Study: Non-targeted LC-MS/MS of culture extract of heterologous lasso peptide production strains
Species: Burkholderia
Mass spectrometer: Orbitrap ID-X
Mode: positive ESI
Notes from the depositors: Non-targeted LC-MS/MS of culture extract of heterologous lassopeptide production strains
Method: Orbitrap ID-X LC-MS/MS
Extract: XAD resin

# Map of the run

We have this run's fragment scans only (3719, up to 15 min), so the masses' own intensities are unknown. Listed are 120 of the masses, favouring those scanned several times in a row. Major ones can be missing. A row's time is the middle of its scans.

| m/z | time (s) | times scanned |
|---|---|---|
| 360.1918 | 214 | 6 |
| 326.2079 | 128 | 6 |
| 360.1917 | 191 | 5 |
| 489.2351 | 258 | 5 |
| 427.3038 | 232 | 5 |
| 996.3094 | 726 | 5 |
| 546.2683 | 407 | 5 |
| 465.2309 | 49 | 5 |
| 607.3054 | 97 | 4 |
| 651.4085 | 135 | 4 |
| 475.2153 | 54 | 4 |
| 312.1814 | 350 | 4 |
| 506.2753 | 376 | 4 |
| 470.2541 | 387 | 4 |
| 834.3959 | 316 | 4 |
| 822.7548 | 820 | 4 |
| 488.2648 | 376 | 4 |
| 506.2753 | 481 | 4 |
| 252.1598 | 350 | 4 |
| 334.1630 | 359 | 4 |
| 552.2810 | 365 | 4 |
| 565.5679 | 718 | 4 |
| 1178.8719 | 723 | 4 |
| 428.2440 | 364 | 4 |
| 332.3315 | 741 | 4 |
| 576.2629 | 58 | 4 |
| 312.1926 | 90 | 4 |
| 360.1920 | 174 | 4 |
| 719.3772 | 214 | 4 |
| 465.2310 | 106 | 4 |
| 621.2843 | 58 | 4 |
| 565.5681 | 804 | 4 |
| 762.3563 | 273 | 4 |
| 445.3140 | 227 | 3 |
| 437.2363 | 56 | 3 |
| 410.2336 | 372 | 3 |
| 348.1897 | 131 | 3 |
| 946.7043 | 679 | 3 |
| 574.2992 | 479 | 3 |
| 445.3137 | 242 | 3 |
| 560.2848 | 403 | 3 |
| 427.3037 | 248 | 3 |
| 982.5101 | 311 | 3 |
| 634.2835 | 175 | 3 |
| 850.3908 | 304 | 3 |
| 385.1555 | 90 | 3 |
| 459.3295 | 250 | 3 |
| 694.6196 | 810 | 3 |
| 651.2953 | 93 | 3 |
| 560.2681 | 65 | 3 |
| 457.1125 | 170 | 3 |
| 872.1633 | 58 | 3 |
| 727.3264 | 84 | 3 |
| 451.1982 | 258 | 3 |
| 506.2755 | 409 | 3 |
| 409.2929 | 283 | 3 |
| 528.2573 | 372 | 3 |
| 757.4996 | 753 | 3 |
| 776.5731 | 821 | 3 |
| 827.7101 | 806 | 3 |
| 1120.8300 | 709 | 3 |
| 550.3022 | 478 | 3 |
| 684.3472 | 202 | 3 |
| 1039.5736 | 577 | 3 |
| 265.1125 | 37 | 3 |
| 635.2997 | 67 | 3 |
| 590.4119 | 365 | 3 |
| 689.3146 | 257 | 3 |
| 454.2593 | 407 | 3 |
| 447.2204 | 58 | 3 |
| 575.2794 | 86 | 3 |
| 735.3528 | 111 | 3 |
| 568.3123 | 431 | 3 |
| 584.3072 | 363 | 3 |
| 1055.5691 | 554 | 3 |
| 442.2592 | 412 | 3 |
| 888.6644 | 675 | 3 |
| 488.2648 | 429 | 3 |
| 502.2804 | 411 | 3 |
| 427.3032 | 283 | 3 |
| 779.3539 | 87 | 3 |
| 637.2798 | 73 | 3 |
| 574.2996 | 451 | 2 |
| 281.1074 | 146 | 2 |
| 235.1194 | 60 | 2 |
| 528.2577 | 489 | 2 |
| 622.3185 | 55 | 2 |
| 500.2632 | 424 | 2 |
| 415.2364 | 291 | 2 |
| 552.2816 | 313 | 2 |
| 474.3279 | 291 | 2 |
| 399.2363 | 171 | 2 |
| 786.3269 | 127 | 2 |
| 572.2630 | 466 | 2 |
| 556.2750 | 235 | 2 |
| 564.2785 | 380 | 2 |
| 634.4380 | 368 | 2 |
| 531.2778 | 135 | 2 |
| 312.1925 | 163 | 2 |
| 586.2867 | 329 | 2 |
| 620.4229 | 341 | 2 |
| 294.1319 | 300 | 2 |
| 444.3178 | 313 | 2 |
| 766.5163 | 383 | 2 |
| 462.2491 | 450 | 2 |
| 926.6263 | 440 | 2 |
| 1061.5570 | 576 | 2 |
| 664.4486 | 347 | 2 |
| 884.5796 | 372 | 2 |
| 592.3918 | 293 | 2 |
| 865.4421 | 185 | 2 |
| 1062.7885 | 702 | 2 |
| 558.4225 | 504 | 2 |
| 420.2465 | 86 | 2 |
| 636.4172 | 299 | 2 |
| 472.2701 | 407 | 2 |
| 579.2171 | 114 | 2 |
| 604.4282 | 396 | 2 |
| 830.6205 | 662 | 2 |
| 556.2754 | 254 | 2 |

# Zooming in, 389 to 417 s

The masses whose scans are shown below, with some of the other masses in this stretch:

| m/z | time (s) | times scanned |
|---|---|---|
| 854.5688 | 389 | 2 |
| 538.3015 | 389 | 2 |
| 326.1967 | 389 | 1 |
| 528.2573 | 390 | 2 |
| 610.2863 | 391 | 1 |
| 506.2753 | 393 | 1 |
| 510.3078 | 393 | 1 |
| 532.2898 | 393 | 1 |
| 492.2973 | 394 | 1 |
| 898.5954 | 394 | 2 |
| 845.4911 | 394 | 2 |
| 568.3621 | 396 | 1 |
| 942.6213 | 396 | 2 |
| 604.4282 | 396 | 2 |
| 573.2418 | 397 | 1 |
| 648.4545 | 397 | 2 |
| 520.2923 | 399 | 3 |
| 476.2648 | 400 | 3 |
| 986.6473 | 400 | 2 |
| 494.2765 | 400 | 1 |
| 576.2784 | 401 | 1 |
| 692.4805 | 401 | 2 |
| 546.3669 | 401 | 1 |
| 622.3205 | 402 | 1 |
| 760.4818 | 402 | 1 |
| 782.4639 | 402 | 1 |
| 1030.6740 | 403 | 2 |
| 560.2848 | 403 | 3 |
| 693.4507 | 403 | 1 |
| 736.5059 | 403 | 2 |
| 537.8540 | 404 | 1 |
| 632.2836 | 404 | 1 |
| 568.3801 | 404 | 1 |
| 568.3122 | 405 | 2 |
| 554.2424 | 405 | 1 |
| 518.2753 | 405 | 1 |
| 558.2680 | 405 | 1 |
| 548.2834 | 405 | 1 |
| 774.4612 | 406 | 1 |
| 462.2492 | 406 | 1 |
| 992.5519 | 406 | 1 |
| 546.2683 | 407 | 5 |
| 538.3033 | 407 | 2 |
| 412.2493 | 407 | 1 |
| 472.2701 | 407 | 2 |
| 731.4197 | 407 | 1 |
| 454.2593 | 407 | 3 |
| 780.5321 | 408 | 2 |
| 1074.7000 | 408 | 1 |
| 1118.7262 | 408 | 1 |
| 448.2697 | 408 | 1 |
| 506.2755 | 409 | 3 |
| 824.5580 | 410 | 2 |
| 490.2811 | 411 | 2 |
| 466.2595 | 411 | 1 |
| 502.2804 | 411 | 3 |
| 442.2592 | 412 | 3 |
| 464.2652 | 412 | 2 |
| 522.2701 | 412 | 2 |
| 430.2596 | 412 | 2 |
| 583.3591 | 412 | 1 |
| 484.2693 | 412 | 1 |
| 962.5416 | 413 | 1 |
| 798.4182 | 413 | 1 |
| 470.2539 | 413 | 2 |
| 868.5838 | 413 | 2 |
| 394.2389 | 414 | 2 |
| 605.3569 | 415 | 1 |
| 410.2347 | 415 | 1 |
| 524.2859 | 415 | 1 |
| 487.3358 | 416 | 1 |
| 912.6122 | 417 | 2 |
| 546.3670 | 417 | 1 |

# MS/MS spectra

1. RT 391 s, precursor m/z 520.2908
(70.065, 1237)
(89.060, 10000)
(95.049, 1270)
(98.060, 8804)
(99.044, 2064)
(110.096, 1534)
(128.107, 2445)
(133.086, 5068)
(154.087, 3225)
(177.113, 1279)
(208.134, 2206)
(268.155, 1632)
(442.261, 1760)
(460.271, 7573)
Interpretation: [M+H]+ of C28H41NO8; a weak lead is Spliceostatin D, C=C1CC(CC(=O)O)OC(C=CC(C)=CCC2OC(C)C(NC(=O)C=CC(C)OC(C)=O)CC2C)C1O or something close to it. Confidence 0.50.
Annotated peaks: 70.065 = C4H8N+; 95.049 = C6H7O+; 98.060 = C5H8NO+; 99.044 = C5H7O2+; 110.096 = C7H12N+; 128.107 = C7H14NO+; 154.087 = C8H12NO2+; 208.134 = C12H18NO2+; 268.155 = C14H22NO4+; 460.271 = C26H38NO6+ loss of C2H4O2

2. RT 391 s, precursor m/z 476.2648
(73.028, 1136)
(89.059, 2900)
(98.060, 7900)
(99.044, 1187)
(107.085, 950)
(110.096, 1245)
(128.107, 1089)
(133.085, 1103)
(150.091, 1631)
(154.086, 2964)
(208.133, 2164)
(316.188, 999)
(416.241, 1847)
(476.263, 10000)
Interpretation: Ion formula C26H38NO7+; adduct and structure open. Possibly formed in the source. Confidence 0.99.
Annotated peaks: 73.028 = C3H5O2+; 98.060 = C5H8NO+; 99.044 = C5H7O2+; 107.085 = C8H11+; 110.096 = C7H12N+; 128.107 = C7H14NO+; 150.091 = C9H12NO+; 154.086 = C8H12NO2+; 208.133 = C12H18NO2+; 476.263 = C26H38NO7+ precursor

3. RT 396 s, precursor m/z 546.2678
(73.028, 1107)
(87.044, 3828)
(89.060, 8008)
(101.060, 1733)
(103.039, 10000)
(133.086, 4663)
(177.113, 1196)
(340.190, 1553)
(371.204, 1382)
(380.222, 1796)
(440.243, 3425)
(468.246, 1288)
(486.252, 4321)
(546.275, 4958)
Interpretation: Ion C27H41NNaO9+, likely [M+Na]+ of C27H41NO9; structure open. Confidence 0.93. Class: Fatty Acyls. This scan alone may not settle the call.
Candidates for C27H41NO9 [M+Na]+, with the chance of each: CC(=O)OC(C)C=CC(=O)NC1CC(C)C(CC=C(C)C=CC2OC(C)(O)C(O)C3(CO3)C2O)OC1C, p=0.25; none of these, p=0.75
Annotated peaks: 73.028 = C3H5O2+; 87.044 = C4H7O2+; 89.060 = C4H9O2+; 101.060 = C5H9O2+; 103.039 = C4H7O3+; 177.113 = C8H17O4+; 371.204 = C17H32NaO7+; 380.222 = C24H30NO3+; 440.243 = C26H34NO5+

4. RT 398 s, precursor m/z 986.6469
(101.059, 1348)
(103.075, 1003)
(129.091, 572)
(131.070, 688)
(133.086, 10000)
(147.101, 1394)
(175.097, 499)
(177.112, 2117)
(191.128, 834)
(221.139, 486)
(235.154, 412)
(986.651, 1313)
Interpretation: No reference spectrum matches. No confident formula. By mass alone: 147.101 C7H15O3+, 131.070 C6H11O3+, 129.091 C7H13O2+.

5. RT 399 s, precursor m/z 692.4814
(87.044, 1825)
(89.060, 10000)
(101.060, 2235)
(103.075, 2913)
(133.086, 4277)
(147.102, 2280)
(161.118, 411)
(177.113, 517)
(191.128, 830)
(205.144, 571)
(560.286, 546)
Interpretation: Ion C32H70NO14+, likely [M+NH4]+ of C32H66O14; structure open. Confidence 0.81. Class: Organooxygen compounds.
Annotated peaks: 87.044 = C4H7O2+; 89.060 = C4H9O2+; 101.060 = C5H9O2+; 103.075 = C5H11O2+; 147.102 = C7H15O3+; 161.118 = C8H17O3+; 177.113 = C8H17O4+; 191.128 = C9H19O4+; 205.144 = C10H21O4+

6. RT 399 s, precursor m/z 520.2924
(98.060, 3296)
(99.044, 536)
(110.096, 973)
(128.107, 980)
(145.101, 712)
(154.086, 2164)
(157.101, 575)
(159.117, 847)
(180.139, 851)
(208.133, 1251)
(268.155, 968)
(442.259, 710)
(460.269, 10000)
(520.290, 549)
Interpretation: Ion C28H42NO8+, likely [M+H]+ of C28H41NO8; structure open. Confidence 0.87.
Candidates, with the chance of each: Thailanstatin D, CC(=O)OC(C)C=CC(=O)NC1CC(C)C(CC=C(C)C=CC2CC3(CO3)CC(CC(=O)O)O2)OC1C as [M+H]+, p=0.20; CC(=O)OC(C)C=CC(=O)NC1CC(C)C(CC=C(C)C=CC2OC(CC(=O)O)CC(CO)C2O)OC1C as [M+H-H2O]+, p=0.04; CC(=O)OC(C)C=CC(=O)NC1CC(C)C(CC=C(C)C=CC2OC(CC=O)CC3(CO3)C2O)OC1C as [M+H]+, p=0.04; none of these, p=0.72
Annotated peaks: 98.060 = C5H8NO+; 99.044 = C5H7O2+; 110.096 = C7H12N+; 128.107 = C7H14NO+; 145.101 = C11H13+; 154.086 = C8H12NO2+; 157.101 = C12H13+; 159.117 = C12H15+; 180.139 = C11H18NO+; 208.133 = C12H18NO2+; 268.155 = C14H22NO4+; 442.259 = C26H36NO5+ loss of C2H6O3; 460.269 = C26H38NO6+ loss of C2H4O2; 520.290 = C28H42NO8+ precursor

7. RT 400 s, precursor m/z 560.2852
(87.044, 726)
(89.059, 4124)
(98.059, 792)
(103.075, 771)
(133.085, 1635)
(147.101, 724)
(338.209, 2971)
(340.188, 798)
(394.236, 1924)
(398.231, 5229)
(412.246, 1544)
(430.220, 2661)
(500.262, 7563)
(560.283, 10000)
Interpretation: Ion C28H43NNaO9+, likely [M+Na]+ of C28H43NO9; structure open. Confidence 0.98.
Annotated peaks: 87.044 = C4H7O2+; 89.059 = C4H9O2+; 98.059 = C5H8NO+; 103.075 = C5H11O2+; 147.101 = C7H15O3+; 338.209 = C20H29NNaO2+; 340.188 = C19H27NNaO3+; 394.236 = C23H33NNaO3+; 398.231 = C22H33NNaO4+; 412.246 = C23H35NNaO4+; 430.220 = C22H33NNaO6+; 500.262 = C26H39NNaO7+ loss of C2H4O2; 560.283 = C28H43NNaO9+ precursor

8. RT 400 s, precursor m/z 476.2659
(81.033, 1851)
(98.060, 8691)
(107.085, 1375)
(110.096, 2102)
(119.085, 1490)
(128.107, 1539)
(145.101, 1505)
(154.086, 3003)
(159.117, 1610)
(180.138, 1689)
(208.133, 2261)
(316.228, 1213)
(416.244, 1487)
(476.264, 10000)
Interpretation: Ion formula C26H38NO7+; adduct and structure open. Confidence 1.00.
Annotated peaks: 81.033 = C5H5O+; 98.060 = C5H8NO+; 107.085 = C8H11+; 110.096 = C7H12N+; 119.085 = C9H11+; 128.107 = C7H14NO+; 145.101 = C11H13+; 154.086 = C8H12NO2+; 159.117 = C12H15+; 180.138 = C11H18NO+; 208.133 = C12H18NO2+; 316.228 = C20H30NO2+; 416.244 = C24H34NO5+ loss of C2H4O2; 476.264 = C26H38NO7+ precursor

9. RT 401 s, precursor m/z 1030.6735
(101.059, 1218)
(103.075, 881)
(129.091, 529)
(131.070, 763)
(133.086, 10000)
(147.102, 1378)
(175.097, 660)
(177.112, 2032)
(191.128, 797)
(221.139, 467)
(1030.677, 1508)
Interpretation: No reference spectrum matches. No confident formula. By mass alone: 147.102 C7H15O3+, 131.070 C6H11O3+, 129.091 C7H13O2+.

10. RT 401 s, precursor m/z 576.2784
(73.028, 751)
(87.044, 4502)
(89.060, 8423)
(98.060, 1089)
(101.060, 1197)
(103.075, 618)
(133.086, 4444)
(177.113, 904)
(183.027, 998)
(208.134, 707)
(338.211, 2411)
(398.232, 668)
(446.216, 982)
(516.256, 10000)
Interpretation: Best ion formula, uncertain: C28H43NNaO10+. Confidence 0.54.
Annotated peaks: 73.028 = C3H5O2+; 87.044 = C4H7O2+; 89.060 = C4H9O2+; 98.060 = C5H8NO+; 101.060 = C5H9O2+; 103.075 = C5H11O2+; 177.113 = C8H17O4+; 183.027 = C6H8NaO5+; 208.134 = C12H18NO2+; 516.256 = C26H39NNaO8+ loss of C2H4O2

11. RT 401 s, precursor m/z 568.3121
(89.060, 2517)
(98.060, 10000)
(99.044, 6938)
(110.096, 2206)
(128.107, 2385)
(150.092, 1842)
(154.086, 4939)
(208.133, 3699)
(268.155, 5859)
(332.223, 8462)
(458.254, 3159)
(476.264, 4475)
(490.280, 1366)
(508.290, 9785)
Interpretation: Ion formula C29H46NO10+; adduct and structure open. Confidence 1.00.
Annotated peaks: 89.060 = C4H9O2+; 98.060 = C5H8NO+; 99.044 = C5H7O2+; 110.096 = C7H12N+; 128.107 = C7H14NO+; 150.092 = C9H12NO+; 154.086 = C8H12NO2+; 208.133 = C12H18NO2+; 268.155 = C14H22NO4+; 332.223 = C20H30NO3+; 458.254 = C26H36NO6+; 476.264 = C26H38NO7+ loss of C3H8O3; 490.280 = C27H40NO7+ loss of C2H6O3; 508.290 = C27H42NO8+ loss of C2H4O2

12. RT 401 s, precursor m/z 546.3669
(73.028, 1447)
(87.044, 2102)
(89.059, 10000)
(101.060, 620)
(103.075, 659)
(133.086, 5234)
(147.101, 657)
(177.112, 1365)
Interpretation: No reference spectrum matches. Formula candidates: C28H52NO9+ 0.16. By mass alone: 147.101 C7H15O3+, 101.060 C5H9O2+, 89.059 C4H9O2+, 87.044 C4H7O2+, 73.028 C3H5O2+. Possible markers: 89.059 (polyethylene glycol unit).

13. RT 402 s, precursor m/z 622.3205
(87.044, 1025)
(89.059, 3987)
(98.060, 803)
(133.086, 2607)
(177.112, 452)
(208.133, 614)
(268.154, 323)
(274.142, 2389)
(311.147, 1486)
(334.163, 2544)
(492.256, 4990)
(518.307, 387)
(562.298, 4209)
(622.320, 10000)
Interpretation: Best ion formula, uncertain: C30H49NNaO11+. Confidence 0.54.
Annotated peaks: 87.044 = C4H7O2+; 89.059 = C4H9O2+; 98.060 = C5H8NO+; 177.112 = C8H17O4+; 208.133 = C12H18NO2+; 268.154 = C14H22NO4+; 274.142 = C14H21NNaO3+; 311.147 = C14H24NaO6+; 334.163 = C16H25NNaO5+; 492.256 = C24H39NNaO8+; 518.307 = C27H45NNaO7+; 562.298 = C28H45NNaO9+ loss of C2H4O2; 622.320 = C30H49NNaO11+ precursor

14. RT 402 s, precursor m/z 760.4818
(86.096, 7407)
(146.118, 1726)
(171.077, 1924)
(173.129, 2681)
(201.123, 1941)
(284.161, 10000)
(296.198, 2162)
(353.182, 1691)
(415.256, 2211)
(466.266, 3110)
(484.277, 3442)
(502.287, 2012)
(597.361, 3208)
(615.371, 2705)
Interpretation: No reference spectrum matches. No confident formula. By mass alone: 173.129 C8H17N2O2+, 171.077 C7H11N2O3+, 146.118 C7H16NO2+, 86.096 C5H12N+. Possible markers: 86.096 (leucine or isoleucine immonium).

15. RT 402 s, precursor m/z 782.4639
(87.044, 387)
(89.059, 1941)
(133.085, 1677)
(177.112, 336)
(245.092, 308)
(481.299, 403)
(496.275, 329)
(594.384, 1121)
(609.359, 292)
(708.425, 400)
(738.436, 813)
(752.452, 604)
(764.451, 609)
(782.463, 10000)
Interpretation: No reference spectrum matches. No confident formula. Neutral losses: H2O to 764.451, CH2O to 752.452. By mass alone: 89.059 C4H9O2+, 87.044 C4H7O2+. Possible markers: 89.059 (polyethylene glycol unit).

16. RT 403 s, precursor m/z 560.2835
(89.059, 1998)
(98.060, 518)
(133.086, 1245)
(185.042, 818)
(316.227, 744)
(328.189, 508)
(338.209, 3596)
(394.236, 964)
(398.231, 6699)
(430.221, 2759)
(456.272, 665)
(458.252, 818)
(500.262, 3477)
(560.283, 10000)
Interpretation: Ion C28H43NNaO9+, likely [M+Na]+ of C28H43NO9; structure open. Confidence 0.99.
Candidates for C28H43NO9 [M+Na]+, with the chance of each: CC(=O)OC(C)C=CC(=O)NC1CC(C)C(CC=C(C)C=CC2CC(O)(CO)CC(CC(=O)O)O2)OC1C (in silico), p=0.12; CC(=O)OC(C)C=CC(=O)NC1CC(C)C(CC=C(C)C=CC2CC(C)(O)CC(O)(CC(=O)O)O2)OC1C, p=0.09; COC(=O)CC1CC(O)C(O)C(C=CC(C)=CCC2OC(C)C(NC(=O)C=CC(C)OC(C)=O)CC2C)O1, p=0.03; none of these, p=0.76
Annotated peaks: 89.059 = C4H9O2+; 98.060 = C5H8NO+; 185.042 = C6H10NaO5+; 316.227 = C20H30NO2+; 328.189 = C18H27NNaO3+; 338.209 = C20H29NNaO2+; 394.236 = C23H33NNaO3+; 398.231 = C22H33NNaO4+; 430.221 = C22H33NNaO6+; 456.272 = C25H39NNaO5+; 458.252 = C24H37NNaO6+; 500.262 = C26H39NNaO7+ loss of C2H4O2; 560.283 = C28H43NNaO9+ precursor

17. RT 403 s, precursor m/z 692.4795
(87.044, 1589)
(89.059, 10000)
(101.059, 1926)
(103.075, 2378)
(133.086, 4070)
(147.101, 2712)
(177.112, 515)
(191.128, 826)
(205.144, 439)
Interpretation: Ion C32H70NO14+, likely [M+NH4]+ of C32H66O14; structure open. Confidence 0.81. Class: Organooxygen compounds.
Annotated peaks: 87.044 = C4H7O2+; 89.059 = C4H9O2+; 101.059 = C5H9O2+; 103.075 = C5H11O2+; 147.101 = C7H15O3+; 177.112 = C8H17O4+; 191.128 = C9H19O4+; 205.144 = C10H21O4+

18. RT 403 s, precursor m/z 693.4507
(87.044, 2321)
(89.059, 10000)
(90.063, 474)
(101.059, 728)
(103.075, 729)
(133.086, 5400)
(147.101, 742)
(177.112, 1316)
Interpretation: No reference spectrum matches. Formula candidates: C39H66O8P+ 0.68. If right, neutral C39H65O8P, [M+H]+. If C39H66O8P+: fragments: 147.101 C7H15O3+, 103.075 C5H11O2+, 101.059 C5H9O2+, 87.044 C4H7O2+.

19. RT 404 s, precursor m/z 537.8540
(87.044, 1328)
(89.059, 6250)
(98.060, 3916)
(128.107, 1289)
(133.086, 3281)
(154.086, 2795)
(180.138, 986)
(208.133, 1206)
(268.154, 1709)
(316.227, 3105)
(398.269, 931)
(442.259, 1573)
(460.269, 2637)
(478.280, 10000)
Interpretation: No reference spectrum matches. No confident formula. By mass alone: 89.059 C4H9O2+, 87.044 C4H7O2+. Possible markers: 89.059 (polyethylene glycol unit).

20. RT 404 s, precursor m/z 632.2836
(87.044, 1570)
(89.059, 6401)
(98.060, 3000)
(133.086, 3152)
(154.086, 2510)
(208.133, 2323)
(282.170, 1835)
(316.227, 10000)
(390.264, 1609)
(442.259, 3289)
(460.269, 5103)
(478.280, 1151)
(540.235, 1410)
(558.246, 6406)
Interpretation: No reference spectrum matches. Formula candidates: C29H47NO12P+ 0.18. By mass alone: 89.059 C4H9O2+, 87.044 C4H7O2+. Possible markers: 89.059 (polyethylene glycol unit).

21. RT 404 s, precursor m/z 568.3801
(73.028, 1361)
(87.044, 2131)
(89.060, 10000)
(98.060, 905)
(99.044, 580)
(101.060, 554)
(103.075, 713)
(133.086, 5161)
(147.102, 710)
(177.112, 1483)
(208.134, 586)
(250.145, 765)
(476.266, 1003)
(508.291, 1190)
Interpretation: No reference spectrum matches. No confident formula. By mass alone: 147.102 C7H15O3+, 103.075 C5H11O2+, 101.060 C5H9O2+, 99.044 C5H7O2+, 98.060 C5H8NO+, 89.060 C4H9O2+, 87.044 C4H7O2+, 73.028 C3H5O2+. Possible markers: 89.060 (polyethylene glycol unit).

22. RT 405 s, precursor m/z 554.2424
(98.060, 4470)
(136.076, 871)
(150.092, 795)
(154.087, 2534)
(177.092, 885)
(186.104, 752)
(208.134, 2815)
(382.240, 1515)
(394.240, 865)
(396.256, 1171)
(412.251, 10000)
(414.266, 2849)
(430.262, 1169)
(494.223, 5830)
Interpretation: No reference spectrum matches. Formula candidates: C27H40NO9S+ 0.63. If C27H40NO9S+: fragments: 494.223 C25H36NO7S+, 394.240 C22H36NO3S+, 382.240 C21H36NO3S+, 208.134 C12H18NO2+, 177.092 C11H13O2+, 154.087 C8H12NO2+, 150.092 C9H12NO+, 136.076 C8H10NO+, 98.060 C5H8NO+.

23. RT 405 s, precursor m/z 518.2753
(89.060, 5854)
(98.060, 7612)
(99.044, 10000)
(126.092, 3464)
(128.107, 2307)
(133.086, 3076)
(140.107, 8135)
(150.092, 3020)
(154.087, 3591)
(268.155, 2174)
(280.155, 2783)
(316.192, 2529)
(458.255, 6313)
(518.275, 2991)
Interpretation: Ion formula C28H40NO8+; adduct and structure open. Confidence 1.00.
Annotated peaks: 98.060 = C5H8NO+; 99.044 = C5H7O2+; 126.092 = C7H12NO+; 128.107 = C7H14NO+; 140.107 = C8H14NO+; 150.092 = C9H12NO+; 154.087 = C8H12NO2+; 268.155 = C14H22NO4+; 280.155 = C15H22NO4+; 316.192 = C19H26NO3+; 458.255 = C26H36NO6+ loss of C2H4O2; 518.275 = C28H40NO8+ precursor

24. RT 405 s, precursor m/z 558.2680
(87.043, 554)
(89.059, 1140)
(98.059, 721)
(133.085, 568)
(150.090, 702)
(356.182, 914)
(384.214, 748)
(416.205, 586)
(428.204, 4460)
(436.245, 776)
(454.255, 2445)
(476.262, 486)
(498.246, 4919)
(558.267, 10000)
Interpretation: Best ion formula, uncertain: C28H41NNaO9+. Confidence 0.59.
Candidates for C28H41NO9 [M+Na]+, with the chance of each: CC(=O)OC(C)C=CC(=O)NC1CC(C)C(CC=C(C)C=CC2CC3(CO3)CC(O)(CC(=O)O)O2)OC1C, p=0.09; COC(=O)CC1CC2(CO2)C(O)C(C=CC=CCC2OC(C)C(NC(=O)C=CC(C)OC(C)=O)CC2C)O1, p=0.06; COC(=O)CC1CC(=O)C(O)C(C=CC(C)=CCC2OC(C)C(NC(=O)C=CC(C)OC(C)=O)CC2C)O1, p=0.05; COC(=O)CC1CC2(CO2)C(O)C(C=CC(C)=CCC2CCC(NC(=O)C=CC(C)OC(C)=O)C(C)O2)O1, p=0.04; none of these, p=0.76
Annotated peaks: 87.043 = C4H7O2+; 89.059 = C4H9O2+; 98.059 = C5H8NO+; 356.182 = C19H27NNaO4+; 384.214 = C21H31NNaO4+; 416.205 = C21H31NNaO6+; 428.204 = C22H31NNaO6+; 436.245 = C25H35NNaO4+; 454.255 = C25H37NNaO5+; 476.262 = C24H39NNaO7+ loss of C4H2O2; 498.246 = C26H37NNaO7+ loss of C2H4O2; 558.267 = C28H41NNaO9+ precursor

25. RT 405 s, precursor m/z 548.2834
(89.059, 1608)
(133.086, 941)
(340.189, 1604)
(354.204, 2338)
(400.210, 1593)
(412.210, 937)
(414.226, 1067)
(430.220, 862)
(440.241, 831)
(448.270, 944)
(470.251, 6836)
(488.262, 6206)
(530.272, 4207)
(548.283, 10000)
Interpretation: [M+Na]+ of C27H43NO9; a weak lead is Spliceostatin H, CC(=O)OC(C)C=CC(=O)NC1CC(C)C(CC=C(C)C=CC2OC(C)(O)CC(O)(CO)C2O)OC1C or something close to it. Confidence 0.51.
Candidates for C27H43NO9 [M+Na]+, with the chance of each: Spliceostatin H, CC(=O)OC(C)C=CC(=O)NC1CC(C)C(CC=C(C)C=CC2OC(C)(O)CC(O)(CO)C2O)OC1C, p=0.16; none of these, p=0.84
Annotated peaks: 89.059 = C4H9O2+; 340.189 = C19H27NNaO3+; 354.204 = C20H29NNaO3+; 400.210 = C21H31NNaO5+; 412.210 = C22H31NNaO5+; 430.220 = C22H33NNaO6+; 440.241 = C24H35NNaO5+; 448.270 = C25H38NO6+; 470.251 = C25H37NNaO6+ loss of C2H6O3; 488.262 = C25H39NNaO7+ loss of C2H4O2; 530.272 = C27H41NNaO8+ loss of H2O; 548.283 = C27H43NNaO9+ precursor

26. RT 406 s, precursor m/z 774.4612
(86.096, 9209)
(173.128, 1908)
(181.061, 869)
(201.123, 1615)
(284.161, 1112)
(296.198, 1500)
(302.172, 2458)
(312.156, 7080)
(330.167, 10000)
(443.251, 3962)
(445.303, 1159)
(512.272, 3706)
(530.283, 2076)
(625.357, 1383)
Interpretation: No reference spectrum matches. No confident formula. By mass alone: 173.128 C8H17N2O2+, 86.096 C5H12N+. Possible markers: 86.096 (leucine or isoleucine immonium).

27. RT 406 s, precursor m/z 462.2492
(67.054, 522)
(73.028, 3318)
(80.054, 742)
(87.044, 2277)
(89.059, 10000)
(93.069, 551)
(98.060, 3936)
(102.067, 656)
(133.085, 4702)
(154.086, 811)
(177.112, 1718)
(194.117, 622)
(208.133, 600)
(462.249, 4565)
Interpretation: Best ion formula, uncertain: C25H36NO7+. This scan alone may not settle the call. Confidence 0.74.
Annotated peaks: 67.054 = C5H7+; 73.028 = C3H5O2+; 87.044 = C4H7O2+; 93.069 = C7H9+; 98.060 = C5H8NO+; 154.086 = C8H12NO2+; 194.117 = C11H16NO2+; 208.133 = C12H18NO2+; 462.249 = C25H36NO7+ precursor

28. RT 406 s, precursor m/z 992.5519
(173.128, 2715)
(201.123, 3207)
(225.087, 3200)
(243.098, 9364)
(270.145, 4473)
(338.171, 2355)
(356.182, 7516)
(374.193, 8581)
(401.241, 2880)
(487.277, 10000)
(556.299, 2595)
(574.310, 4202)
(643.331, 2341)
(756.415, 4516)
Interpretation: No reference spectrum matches. No confident formula. By mass alone: 173.128 C8H17N2O2+.

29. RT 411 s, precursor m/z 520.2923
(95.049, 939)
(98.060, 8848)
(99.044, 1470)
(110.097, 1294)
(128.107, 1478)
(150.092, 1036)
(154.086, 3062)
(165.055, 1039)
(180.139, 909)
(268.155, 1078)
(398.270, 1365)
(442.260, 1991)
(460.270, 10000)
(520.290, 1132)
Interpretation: Ion C28H42NO8+, likely [M+H]+ of C28H41NO8; structure open. Confidence 0.85.
Candidates, with the chance of each: Thailanstatin D, CC(=O)OC(C)C=CC(=O)NC1CC(C)C(CC=C(C)C=CC2CC3(CO3)CC(CC(=O)O)O2)OC1C as [M+H]+, p=0.20; CC(=O)OC(C)C=CC(=O)NC1CC(C)C(CC=C(C)C=CC2OC(CC(=O)O)CC(CO)C2O)OC1C as [M+H-H2O]+, p=0.04; CC(=O)OC(C)C=CC(=O)NC1CC(C)C(CC=C(C)C=CC2OC(CC=O)CC3(CO3)C2O)OC1C as [M+H]+, p=0.04; none of these, p=0.72
Annotated peaks: 95.049 = C6H7O+; 98.060 = C5H8NO+; 99.044 = C5H7O2+; 110.097 = C7H12N+; 128.107 = C7H14NO+; 150.092 = C9H12NO+; 154.086 = C8H12NO2+; 165.055 = C9H9O3+; 180.139 = C11H18NO+; 268.155 = C14H22NO4+; 398.270 = C25H36NO3+; 442.260 = C26H36NO5+ loss of C2H6O3; 460.270 = C26H38NO6+ loss of C2H4O2; 520.290 = C28H42NO8+ precursor

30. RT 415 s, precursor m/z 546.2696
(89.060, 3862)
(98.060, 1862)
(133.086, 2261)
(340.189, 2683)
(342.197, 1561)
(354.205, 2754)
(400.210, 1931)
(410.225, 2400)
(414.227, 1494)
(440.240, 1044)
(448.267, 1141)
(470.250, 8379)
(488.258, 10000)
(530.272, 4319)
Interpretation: Ion C27H41NNaO9+, likely [M+Na]+ of C27H41NO9; structure open.

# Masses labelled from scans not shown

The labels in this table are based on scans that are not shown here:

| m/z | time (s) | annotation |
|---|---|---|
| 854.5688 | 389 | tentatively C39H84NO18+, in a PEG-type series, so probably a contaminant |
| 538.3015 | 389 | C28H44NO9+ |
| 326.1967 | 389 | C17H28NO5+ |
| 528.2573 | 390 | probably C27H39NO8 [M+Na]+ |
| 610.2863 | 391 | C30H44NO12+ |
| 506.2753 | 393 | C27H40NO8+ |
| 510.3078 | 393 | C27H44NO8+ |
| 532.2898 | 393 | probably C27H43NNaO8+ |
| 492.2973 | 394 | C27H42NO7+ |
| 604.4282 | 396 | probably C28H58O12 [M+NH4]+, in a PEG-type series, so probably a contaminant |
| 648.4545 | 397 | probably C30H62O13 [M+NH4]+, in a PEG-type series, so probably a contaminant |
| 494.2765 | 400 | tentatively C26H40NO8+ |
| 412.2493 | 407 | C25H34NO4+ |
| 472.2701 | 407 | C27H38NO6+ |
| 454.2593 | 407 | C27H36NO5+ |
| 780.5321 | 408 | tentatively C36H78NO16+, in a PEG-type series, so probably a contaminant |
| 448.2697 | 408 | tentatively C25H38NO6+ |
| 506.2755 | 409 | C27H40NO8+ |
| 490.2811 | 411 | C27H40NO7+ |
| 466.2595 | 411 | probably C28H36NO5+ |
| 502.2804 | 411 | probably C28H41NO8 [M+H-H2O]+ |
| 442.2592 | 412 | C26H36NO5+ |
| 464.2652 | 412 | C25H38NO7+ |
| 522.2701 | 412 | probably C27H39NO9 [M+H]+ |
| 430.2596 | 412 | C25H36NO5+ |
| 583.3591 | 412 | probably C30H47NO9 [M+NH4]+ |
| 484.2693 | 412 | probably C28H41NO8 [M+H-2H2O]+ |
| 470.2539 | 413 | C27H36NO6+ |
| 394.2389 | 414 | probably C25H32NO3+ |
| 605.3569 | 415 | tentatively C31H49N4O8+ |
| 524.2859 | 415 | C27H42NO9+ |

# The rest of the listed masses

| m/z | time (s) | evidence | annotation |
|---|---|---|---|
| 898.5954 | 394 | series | probably an ethoxylated polymer, in a series with steps of C2H4O |
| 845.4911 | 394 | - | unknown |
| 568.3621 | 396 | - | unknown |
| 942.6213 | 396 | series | probably an ethoxylated polymer, in a series with steps of C2H4O |
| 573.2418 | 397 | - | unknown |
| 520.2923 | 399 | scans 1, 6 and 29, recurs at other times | tentatively Spliceostatin D or an isomer, C28H41NO8 [M+H]+ (perhaps background, or a peak's tail) |
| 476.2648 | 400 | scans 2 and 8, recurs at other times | C26H38NO7+ (perhaps background, or a peak's tail) |
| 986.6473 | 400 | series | probably an ethoxylated polymer, in a series with steps of C2H4O |
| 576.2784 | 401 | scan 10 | tentatively C28H43NNaO10+ |
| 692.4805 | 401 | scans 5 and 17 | probably C32H66O14 [M+NH4]+, in a PEG-type series, so probably a contaminant |
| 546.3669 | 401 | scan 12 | unknown |
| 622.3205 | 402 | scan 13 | tentatively C30H49NNaO11+ |
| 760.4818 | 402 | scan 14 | unknown |
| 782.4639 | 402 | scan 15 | unknown |
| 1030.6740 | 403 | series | probably an ethoxylated polymer, in a series with steps of C2H4O |
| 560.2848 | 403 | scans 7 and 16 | probably C28H43NO9 [M+Na]+ |
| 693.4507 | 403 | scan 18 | unknown |
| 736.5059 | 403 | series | probably an ethoxylated polymer, in a series with steps of C2H4O |
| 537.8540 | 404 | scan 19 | unknown |
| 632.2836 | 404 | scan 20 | unknown |
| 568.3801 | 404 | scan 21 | unknown |
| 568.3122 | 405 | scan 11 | C29H46NO10+ |
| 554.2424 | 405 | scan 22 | unknown |
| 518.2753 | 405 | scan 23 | C28H40NO8+ |
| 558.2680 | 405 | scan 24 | tentatively C28H41NNaO9+ |
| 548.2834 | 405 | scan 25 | tentatively Spliceostatin H or an isomer, C27H43NO9 [M+Na]+ |
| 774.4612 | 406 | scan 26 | unknown |
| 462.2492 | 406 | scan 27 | tentatively C25H36NO7+ |
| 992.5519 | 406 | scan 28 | unknown |
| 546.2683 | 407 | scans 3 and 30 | probably C27H41NO9 [M+Na]+ |
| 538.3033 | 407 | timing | probably [M+H]+ of the molecule that gives 560.2848 (C28H43NO9) |
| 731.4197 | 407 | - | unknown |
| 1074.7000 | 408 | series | probably an ethoxylated polymer, in a series with steps of C2H4O |
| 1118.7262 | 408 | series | probably an ethoxylated polymer, in a series with steps of C2H4O |
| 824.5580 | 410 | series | probably an ethoxylated polymer, in a series with steps of C2H4O |
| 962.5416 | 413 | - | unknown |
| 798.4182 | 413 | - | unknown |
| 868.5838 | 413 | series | probably an ethoxylated polymer, in a series with steps of C2H4O |
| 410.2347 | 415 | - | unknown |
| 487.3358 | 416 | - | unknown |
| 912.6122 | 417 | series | probably an ethoxylated polymer, in a series with steps of C2H4O |
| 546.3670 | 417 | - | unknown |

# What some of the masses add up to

- At 403 s, 2 masses probably come from one molecule, C28H43NO9: 560.2848 [M+Na]+ and 538.3033 [M+H]+.